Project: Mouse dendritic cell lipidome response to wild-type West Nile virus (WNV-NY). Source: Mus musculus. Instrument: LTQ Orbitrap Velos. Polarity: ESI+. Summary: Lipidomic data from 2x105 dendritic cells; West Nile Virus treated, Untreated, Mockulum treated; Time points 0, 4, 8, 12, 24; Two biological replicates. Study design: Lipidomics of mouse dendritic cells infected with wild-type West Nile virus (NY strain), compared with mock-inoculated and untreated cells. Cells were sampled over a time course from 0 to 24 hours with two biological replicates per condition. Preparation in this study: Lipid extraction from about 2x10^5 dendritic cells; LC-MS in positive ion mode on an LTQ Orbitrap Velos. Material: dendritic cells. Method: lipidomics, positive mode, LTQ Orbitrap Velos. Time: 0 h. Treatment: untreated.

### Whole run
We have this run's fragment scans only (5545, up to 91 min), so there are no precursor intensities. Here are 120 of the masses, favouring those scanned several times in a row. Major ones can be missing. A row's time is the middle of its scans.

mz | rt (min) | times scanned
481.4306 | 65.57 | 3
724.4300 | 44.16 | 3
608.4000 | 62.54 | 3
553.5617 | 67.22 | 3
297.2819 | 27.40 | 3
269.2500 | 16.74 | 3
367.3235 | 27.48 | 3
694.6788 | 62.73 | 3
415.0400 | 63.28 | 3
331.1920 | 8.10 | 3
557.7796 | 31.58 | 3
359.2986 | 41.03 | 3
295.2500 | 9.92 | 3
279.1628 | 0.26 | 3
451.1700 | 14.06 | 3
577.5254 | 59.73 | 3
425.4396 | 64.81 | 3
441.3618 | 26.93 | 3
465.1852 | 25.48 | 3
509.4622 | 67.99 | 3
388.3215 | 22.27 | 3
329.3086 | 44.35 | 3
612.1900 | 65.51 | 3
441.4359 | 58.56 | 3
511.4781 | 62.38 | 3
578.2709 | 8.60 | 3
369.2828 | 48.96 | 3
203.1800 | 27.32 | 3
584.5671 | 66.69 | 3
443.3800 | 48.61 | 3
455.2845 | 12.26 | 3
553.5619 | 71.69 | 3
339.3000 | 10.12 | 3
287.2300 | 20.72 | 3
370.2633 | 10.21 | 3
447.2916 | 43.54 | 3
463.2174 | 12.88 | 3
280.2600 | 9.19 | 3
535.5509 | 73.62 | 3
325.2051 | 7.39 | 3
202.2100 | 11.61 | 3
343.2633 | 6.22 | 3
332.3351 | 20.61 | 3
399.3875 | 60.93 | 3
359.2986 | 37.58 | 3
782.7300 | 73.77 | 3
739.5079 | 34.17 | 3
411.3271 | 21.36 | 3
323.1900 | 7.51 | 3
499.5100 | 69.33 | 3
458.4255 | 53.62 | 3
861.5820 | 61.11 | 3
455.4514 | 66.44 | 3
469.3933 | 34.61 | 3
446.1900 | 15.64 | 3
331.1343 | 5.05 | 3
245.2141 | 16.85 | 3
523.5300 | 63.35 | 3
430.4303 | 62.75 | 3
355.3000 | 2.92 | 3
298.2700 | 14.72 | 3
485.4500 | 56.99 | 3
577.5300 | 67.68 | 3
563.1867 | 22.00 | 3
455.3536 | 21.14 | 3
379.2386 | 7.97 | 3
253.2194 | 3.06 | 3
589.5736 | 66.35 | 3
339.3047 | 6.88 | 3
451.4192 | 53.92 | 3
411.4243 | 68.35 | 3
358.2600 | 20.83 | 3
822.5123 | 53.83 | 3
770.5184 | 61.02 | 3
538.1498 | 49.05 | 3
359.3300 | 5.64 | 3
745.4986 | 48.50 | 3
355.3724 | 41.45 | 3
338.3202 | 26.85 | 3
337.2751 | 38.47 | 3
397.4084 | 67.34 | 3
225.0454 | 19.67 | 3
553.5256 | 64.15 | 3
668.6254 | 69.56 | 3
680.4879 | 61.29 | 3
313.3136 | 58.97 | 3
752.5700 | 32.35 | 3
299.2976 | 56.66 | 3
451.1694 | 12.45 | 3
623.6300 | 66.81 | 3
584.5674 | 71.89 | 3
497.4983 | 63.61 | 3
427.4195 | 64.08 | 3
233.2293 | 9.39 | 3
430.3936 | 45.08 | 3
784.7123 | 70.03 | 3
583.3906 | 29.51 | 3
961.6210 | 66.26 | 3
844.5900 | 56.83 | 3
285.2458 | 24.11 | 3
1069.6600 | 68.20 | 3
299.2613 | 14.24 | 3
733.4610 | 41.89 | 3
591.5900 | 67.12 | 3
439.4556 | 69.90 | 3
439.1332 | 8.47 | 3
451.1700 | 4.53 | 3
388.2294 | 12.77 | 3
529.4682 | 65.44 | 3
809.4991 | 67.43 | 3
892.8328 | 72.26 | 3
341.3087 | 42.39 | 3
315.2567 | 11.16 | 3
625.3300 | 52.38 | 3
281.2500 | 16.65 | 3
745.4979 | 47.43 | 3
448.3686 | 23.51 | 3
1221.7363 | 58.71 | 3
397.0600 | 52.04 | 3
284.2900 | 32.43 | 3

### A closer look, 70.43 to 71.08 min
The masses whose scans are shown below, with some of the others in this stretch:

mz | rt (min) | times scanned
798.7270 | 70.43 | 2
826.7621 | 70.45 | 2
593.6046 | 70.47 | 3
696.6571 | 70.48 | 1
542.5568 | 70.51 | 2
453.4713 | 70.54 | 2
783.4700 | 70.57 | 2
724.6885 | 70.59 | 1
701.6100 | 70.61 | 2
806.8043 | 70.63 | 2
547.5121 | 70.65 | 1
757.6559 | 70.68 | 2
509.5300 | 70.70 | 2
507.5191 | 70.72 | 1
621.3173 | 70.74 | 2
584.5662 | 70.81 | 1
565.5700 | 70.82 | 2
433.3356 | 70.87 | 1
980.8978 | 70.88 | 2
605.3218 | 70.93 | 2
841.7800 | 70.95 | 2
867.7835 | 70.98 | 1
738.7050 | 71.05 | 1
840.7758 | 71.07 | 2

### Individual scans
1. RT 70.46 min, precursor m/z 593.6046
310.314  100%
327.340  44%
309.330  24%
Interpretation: Likely CCCCCCCCCCCCCCCCCC(=O)NCCNC(=O)CCCCCCCCCCCCCCCCC or a close isomer (C38H76N2O2, [M+H]+).
Peaks: 309.330 C20H41N2+ | 310.314 C20H40NO+ | 327.340 C20H43N2O+

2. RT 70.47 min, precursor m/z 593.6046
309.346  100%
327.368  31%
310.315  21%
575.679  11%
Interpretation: Likely CCCCCCCCCCCCCCCCCC(=O)NCCNC(=O)CCCCCCCCCCCCCCCCC or a close isomer (C38H76N2O2, [M+H]+). A better scan would help confirm this.
Peaks: 310.315 C20H40NO+ | 327.368 C22H47O+

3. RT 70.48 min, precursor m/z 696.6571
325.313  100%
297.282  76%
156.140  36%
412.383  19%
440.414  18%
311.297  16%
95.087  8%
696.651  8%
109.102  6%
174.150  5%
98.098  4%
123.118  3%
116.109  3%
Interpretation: Ion formula probably C43H86NO5+.
Peaks: 95.087 C7H11+ | 109.102 C8H13+ | 156.140 C9H18NO+ | 174.150 C9H20NO2+ | 297.282 C19H37O2+ | 311.297 C20H39O2+ | 325.313 C21H41O2+ | 412.383 C25H50NO3+ | 440.414 C27H54NO3+ | 696.651 C43H86NO5+ precursor

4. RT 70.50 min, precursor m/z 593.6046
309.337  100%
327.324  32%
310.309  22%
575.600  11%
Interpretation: Ion formula probably C38H77N2O2+. A better scan would help confirm this.

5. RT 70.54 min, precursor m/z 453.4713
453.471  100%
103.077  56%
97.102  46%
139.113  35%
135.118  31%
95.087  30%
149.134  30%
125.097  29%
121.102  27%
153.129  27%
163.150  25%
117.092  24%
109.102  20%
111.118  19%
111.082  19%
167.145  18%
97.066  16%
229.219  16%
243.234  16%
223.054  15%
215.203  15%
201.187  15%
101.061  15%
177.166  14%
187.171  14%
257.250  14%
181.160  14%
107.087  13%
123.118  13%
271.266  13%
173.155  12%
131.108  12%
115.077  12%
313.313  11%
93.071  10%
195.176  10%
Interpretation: [M+H]+ of C30H60O2; a weak lead is methyl nonacosanoate, CCCCCCCCCCCCCCCCCCCCCCCCCCCCC(=O)OC or something close to it.
Peaks: 93.071 C7H9+ | 95.087 C7H11+ | 97.066 C6H9O+ | 97.102 C7H13+ | 101.061 C5H9O2+ | 103.077 C5H11O2+ | 107.087 C8H11+ | 109.102 C8H13+ | 111.082 C7H11O+ | 111.118 C8H15+ | 115.077 C6H11O2+ | 117.092 C6H13O2+ | 121.102 C9H13+ | 123.118 C9H15+ | 125.097 C8H13O+ | 131.108 C7H15O2+ | 135.118 C10H15+ | 139.113 C9H15O+ | 149.134 C11H17+ | 153.129 C10H17O+ | 163.150 C12H19+ | 167.145 C11H19O+ | 173.155 C10H21O2+ | 177.166 C13H21+ | 181.160 C12H21O+ | 187.171 C11H23O2+ | 195.176 C13H23O+ | 201.187 C12H25O2+ | 215.203 C13H27O2+ | 229.219 C14H29O2+ | 243.234 C15H31O2+ | 257.250 C16H33O2+ | 271.266 C17H35O2+ | 313.313 C20H41O2+ | 453.471 C30H61O2+ precursor
Ranked candidates for C30H60O2 [M+H]+: methyl nonacosanoate, CCCCCCCCCCCCCCCCCCCCCCCCCCCCC(=O)OC: 0.37 | ethyl octacosanoate, CCCCCCCCCCCCCCCCCCCCCCCCCCCC(=O)OCC: 0.06 | Octyl docosanoate, CCCCCCCCCCCCCCCCCCCCCC(=O)OCCCCCCCC: 0.04 | none of these: 0.53

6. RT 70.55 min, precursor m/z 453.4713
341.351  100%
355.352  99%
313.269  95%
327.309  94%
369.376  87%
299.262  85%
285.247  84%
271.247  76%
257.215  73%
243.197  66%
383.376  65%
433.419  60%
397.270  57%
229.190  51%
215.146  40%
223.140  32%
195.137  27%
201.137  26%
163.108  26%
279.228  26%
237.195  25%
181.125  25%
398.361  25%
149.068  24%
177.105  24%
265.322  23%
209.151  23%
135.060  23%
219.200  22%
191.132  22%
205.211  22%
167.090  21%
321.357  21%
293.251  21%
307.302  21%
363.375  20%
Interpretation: Ion formula probably C30H61O2+. A better scan would help confirm this. Much of the strong signal is not assigned to this ion.

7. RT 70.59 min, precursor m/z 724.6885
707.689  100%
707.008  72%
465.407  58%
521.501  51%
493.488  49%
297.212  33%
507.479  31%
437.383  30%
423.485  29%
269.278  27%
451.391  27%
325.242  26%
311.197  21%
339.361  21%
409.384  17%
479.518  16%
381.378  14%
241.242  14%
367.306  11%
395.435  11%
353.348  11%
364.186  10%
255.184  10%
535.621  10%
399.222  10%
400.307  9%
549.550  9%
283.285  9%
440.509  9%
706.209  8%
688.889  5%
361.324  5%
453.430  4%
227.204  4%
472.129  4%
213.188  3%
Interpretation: Ion formula probably C45H90NO5+. A better scan would help confirm this.
Peaks: 325.242 C19H33O4+ | 353.348 C23H45O2+ | 367.306 C26H39O+ | 381.378 C25H49O2+ | 400.307 C22H42NO5+ | 453.430 C29H57O3+ | 479.518 C33H67O+ | 507.479 C33H63O3+ | 521.501 C34H65O3+ | 535.621 C38H79+

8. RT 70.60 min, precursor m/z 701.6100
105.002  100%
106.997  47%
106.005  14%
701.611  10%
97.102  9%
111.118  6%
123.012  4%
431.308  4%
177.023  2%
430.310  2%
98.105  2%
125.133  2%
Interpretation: Ion formula probably C43H82NaO5+. This ion alone may not settle the call. Much of the strong signal is not assigned to this ion.

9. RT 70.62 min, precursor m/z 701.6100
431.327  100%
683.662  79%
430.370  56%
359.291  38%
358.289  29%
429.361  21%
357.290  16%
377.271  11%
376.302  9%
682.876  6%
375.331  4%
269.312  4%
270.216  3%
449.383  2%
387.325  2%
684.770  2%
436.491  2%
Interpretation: Ion formula probably C43H82NaO5+. This ion alone may not settle the call. Much of the strong signal is not assigned to this ion.

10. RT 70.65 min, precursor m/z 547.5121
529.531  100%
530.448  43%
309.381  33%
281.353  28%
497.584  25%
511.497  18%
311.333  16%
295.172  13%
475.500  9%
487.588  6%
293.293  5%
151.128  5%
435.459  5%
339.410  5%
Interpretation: Ion formula C34H68NaO3+; adduct and structure open. This ion alone may not settle the call.

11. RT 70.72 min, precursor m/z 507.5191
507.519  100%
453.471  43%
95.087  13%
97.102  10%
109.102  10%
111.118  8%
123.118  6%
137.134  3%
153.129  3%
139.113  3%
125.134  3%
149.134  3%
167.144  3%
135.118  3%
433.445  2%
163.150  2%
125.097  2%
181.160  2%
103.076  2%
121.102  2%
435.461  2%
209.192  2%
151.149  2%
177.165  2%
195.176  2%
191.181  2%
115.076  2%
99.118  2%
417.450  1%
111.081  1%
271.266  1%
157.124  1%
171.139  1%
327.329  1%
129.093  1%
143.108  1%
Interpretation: Ion formula probably C34H67O2+.
Peaks: 95.087 C7H11+ | 97.102 C7H13+ | 103.076 C5H11O2+ | 109.102 C8H13+ | 111.118 C8H15+ | 121.102 C9H13+ | 123.118 C9H15+ | 125.097 C8H13O+ | 125.134 C9H17+ | 135.118 C10H15+ | 137.134 C10H17+ | 139.113 C9H15O+ | 149.134 C11H17+ | 153.129 C10H17O+ | 163.150 C12H19+ | 167.144 C11H19O+ | 181.160 C12H21O+ | 433.445 C30H57O+ (C4H10O lost) | 435.461 C30H59O+ (C4H8O lost) | 453.471 C30H61O2+ (C4H6 lost) | 507.519 C34H67O2+ precursor

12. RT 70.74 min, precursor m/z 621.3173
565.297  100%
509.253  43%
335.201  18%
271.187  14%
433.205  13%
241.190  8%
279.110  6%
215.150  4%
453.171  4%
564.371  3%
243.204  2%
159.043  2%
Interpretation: Ion formula C33H51O7P2+; adduct and structure open. A better scan would help confirm this.

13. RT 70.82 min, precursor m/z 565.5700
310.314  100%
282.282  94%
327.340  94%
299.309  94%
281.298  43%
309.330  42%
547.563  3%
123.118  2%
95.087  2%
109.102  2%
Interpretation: [M+H]+ of C36H72N2O2; a weak lead is N-[2-(hexadecanoylamino)ethyl]octadecanamide, CCCCCCCCCCCCCCCCCC(=O)NCCNC(=O)CCCCCCCCCCCCCCC or something close to it. A better scan would help confirm this.
Peaks: 281.298 C18H37N2+ | 282.282 C18H36NO+ | 299.309 C18H39N2O+ | 309.330 C20H41N2+ | 310.314 C20H40NO+ | 327.340 C20H43N2O+

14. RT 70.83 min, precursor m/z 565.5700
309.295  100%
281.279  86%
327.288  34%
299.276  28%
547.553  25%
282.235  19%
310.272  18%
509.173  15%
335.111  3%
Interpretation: Ion formula C36H73N2O2+; adduct and structure open. A better scan would help confirm this.

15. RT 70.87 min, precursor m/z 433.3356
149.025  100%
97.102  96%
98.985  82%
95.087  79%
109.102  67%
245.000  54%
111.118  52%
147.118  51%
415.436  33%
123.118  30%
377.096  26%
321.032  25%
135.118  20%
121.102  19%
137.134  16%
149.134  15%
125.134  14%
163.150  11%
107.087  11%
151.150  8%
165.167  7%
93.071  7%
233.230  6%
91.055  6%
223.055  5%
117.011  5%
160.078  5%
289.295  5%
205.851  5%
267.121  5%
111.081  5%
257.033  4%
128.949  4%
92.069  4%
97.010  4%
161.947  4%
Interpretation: Ion formula probably C27H45O4+.
Peaks: 91.055 C7H7+ | 93.071 C7H9+ | 95.087 C7H11+ | 97.102 C7H13+ | 107.087 C8H11+ | 109.102 C8H13+ | 111.081 C7H11O+ | 111.118 C8H15+ | 121.102 C9H13+ | 123.118 C9H15+ | 125.134 C9H17+ | 135.118 C10H15+ | 137.134 C10H17+ | 147.118 C11H15+ | 149.025 C8H5O3+ | 149.134 C11H17+ | 151.150 C11H19+ | 163.150 C12H19+ | 165.167 C12H21+ | 233.230 C17H29+ | 289.295 C21H37+

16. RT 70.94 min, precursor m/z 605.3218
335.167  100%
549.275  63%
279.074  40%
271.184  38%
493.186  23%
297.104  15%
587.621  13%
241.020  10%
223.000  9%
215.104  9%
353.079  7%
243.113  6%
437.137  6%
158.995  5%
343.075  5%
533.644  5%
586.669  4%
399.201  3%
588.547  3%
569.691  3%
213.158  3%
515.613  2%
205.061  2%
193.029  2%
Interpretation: Likely Bis (2,4-di-tert-butylphenyl) pentaerythritol diphosphite, CC(C)(C)c1ccc(OP2OCC3(CO2)COP(Oc2ccc(C(C)(C)C)cc2C(C)(C)C)OC3)c(C(C)(C)C)c1 (C33H50O6P2, [M+H]+). Likely class: Benzene and substituted derivatives. A better scan would help confirm this.
Peaks: 437.137 C21H27O6P2+
Ranked candidates for C33H50O6P2 [M+H]+: Bis (2,4-di-tert-butylphenyl) pentaerythritol diphosphite, CC(C)(C)c1ccc(OP2OCC3(CO2)COP(Oc2ccc(C(C)(C)C)cc2C(C)(C)C)OC3)c(C(C)(C)C)c1: 0.73 | none of these: 0.27

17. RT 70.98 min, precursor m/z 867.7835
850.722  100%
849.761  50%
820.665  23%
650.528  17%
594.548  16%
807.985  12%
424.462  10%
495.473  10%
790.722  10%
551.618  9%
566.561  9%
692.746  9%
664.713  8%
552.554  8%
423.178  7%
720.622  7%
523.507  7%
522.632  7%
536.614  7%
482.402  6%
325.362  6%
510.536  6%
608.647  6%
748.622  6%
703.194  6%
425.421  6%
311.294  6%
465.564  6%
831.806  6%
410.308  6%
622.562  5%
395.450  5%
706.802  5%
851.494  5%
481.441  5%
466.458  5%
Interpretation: Ion formula probably C57H103O5+.

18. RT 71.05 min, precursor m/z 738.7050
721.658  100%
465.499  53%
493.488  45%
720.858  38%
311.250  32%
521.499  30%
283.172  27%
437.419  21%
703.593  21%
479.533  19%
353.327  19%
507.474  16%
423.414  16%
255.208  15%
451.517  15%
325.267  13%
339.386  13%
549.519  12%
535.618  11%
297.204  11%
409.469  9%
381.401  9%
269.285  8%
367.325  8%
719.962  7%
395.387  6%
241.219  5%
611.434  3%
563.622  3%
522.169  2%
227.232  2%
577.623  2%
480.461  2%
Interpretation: Ion formula probably C46H92NO5+. A better scan would help confirm this.
Peaks: 241.219 C15H29O2+ | 269.285 C18H37O+ | 353.327 C26H41+ | 367.325 C23H43O3+ | 521.499 C34H65O3+ | 535.618 C38H79+

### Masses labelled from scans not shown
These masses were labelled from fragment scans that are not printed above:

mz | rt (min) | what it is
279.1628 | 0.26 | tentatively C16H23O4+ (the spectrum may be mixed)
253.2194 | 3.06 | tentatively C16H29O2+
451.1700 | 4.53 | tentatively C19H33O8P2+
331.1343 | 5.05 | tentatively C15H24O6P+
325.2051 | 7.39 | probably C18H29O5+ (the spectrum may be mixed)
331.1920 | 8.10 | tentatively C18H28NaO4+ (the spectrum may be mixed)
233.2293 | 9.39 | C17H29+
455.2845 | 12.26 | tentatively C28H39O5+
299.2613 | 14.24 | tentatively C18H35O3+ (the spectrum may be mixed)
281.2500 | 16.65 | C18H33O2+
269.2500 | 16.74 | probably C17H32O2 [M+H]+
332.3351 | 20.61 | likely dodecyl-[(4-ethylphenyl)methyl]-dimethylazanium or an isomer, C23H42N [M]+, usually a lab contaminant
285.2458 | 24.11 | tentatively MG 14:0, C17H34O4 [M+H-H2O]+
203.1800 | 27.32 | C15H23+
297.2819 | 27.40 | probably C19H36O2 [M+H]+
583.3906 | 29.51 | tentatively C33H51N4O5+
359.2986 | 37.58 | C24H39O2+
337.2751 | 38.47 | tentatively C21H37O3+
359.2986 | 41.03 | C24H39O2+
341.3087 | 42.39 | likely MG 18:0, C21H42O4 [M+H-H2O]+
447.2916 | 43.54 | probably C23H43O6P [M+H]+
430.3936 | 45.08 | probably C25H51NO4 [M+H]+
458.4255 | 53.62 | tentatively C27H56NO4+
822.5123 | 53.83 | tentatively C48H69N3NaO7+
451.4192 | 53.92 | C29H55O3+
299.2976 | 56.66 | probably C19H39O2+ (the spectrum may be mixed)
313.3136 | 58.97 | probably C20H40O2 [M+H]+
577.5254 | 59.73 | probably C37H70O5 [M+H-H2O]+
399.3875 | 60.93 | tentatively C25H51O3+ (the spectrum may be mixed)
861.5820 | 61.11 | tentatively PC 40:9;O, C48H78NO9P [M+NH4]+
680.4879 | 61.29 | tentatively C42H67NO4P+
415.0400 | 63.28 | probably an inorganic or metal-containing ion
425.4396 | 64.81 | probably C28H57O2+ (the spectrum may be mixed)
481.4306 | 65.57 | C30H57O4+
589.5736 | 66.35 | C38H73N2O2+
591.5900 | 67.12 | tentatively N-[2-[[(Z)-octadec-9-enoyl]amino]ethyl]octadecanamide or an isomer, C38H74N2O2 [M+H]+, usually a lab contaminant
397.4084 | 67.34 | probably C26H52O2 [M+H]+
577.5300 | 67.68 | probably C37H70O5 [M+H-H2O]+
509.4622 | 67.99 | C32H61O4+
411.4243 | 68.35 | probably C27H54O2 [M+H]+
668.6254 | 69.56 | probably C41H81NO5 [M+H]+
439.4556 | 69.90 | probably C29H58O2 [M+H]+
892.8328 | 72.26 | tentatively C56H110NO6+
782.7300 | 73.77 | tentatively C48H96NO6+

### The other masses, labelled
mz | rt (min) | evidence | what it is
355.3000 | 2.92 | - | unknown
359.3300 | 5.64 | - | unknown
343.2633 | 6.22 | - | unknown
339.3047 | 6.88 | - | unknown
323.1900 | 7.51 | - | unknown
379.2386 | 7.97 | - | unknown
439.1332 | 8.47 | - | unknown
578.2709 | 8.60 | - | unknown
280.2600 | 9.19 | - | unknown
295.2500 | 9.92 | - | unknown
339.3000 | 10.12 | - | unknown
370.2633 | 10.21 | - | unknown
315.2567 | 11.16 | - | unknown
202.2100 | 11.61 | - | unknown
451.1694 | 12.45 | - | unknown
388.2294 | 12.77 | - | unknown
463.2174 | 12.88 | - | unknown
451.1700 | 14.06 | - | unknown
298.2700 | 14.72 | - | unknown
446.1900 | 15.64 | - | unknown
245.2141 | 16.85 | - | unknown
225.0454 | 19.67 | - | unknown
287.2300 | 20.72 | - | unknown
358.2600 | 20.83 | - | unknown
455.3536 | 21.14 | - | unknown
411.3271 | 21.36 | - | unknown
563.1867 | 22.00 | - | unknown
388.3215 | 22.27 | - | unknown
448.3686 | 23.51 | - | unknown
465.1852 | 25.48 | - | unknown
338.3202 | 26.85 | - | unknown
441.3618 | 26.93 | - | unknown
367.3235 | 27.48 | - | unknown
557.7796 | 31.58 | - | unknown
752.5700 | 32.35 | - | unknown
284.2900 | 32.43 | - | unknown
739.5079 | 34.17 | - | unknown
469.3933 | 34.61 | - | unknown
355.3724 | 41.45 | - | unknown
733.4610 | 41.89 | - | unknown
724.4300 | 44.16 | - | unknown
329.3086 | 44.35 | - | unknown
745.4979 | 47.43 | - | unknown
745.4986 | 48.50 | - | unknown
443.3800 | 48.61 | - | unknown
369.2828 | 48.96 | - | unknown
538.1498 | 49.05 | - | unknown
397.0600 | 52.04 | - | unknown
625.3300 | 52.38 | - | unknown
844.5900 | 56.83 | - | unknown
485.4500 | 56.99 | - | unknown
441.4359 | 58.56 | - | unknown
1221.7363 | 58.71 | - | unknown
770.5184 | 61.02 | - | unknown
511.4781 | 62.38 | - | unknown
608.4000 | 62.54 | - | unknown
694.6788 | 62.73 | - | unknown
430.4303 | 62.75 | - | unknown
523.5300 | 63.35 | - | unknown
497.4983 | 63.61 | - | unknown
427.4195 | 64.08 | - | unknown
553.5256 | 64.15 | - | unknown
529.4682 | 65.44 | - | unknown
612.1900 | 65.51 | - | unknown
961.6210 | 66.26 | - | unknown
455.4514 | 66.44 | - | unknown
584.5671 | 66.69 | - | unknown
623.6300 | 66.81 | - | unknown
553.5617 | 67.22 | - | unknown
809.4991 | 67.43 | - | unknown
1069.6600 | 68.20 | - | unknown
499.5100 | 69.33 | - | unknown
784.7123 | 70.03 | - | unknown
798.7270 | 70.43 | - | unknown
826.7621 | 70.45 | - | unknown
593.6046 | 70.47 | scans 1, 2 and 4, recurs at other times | likely CCCCCCCCCCCCCCCCCC(=O)NCCNC(=O)CCCCCCCCCCCCCCCCC or an isomer, C38H76N2O2 [M+H]+, usually a lab contaminant (perhaps background, or a peak's tail)
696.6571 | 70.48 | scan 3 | tentatively C43H86NO5+
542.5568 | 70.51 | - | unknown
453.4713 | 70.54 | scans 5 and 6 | tentatively methyl nonacosanoate or an isomer, C30H60O2 [M+H]+
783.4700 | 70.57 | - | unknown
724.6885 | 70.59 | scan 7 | tentatively C45H90NO5+
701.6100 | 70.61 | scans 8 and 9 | tentatively C43H82NaO5+ (the spectrum may be mixed)
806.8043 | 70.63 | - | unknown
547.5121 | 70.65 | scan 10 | probably C34H68NaO3+
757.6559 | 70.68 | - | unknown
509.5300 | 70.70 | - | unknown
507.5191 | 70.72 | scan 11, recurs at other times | tentatively C34H67O2+ (perhaps background, or a peak's tail)
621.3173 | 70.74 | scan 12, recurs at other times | probably C33H51O7P2+ (perhaps background, or a peak's tail)
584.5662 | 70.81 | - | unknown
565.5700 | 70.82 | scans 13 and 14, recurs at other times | tentatively N-[2-(hexadecanoylamino)ethyl]octadecanamide or an isomer, C36H72N2O2 [M+H]+, usually a lab contaminant (perhaps background, or a peak's tail)
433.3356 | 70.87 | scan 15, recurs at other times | tentatively C27H45O4+ (perhaps background, or a peak's tail)
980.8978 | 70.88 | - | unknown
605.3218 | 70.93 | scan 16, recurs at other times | likely Bis (2,4-di-tert-butylphenyl) pentaerythritol diphosphite, C33H50O6P2 [M+H]+, usually a lab contaminant (perhaps background, or a peak's tail)
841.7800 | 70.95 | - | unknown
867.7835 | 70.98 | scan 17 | tentatively C57H103O5+
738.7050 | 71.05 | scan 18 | tentatively C46H92NO5+
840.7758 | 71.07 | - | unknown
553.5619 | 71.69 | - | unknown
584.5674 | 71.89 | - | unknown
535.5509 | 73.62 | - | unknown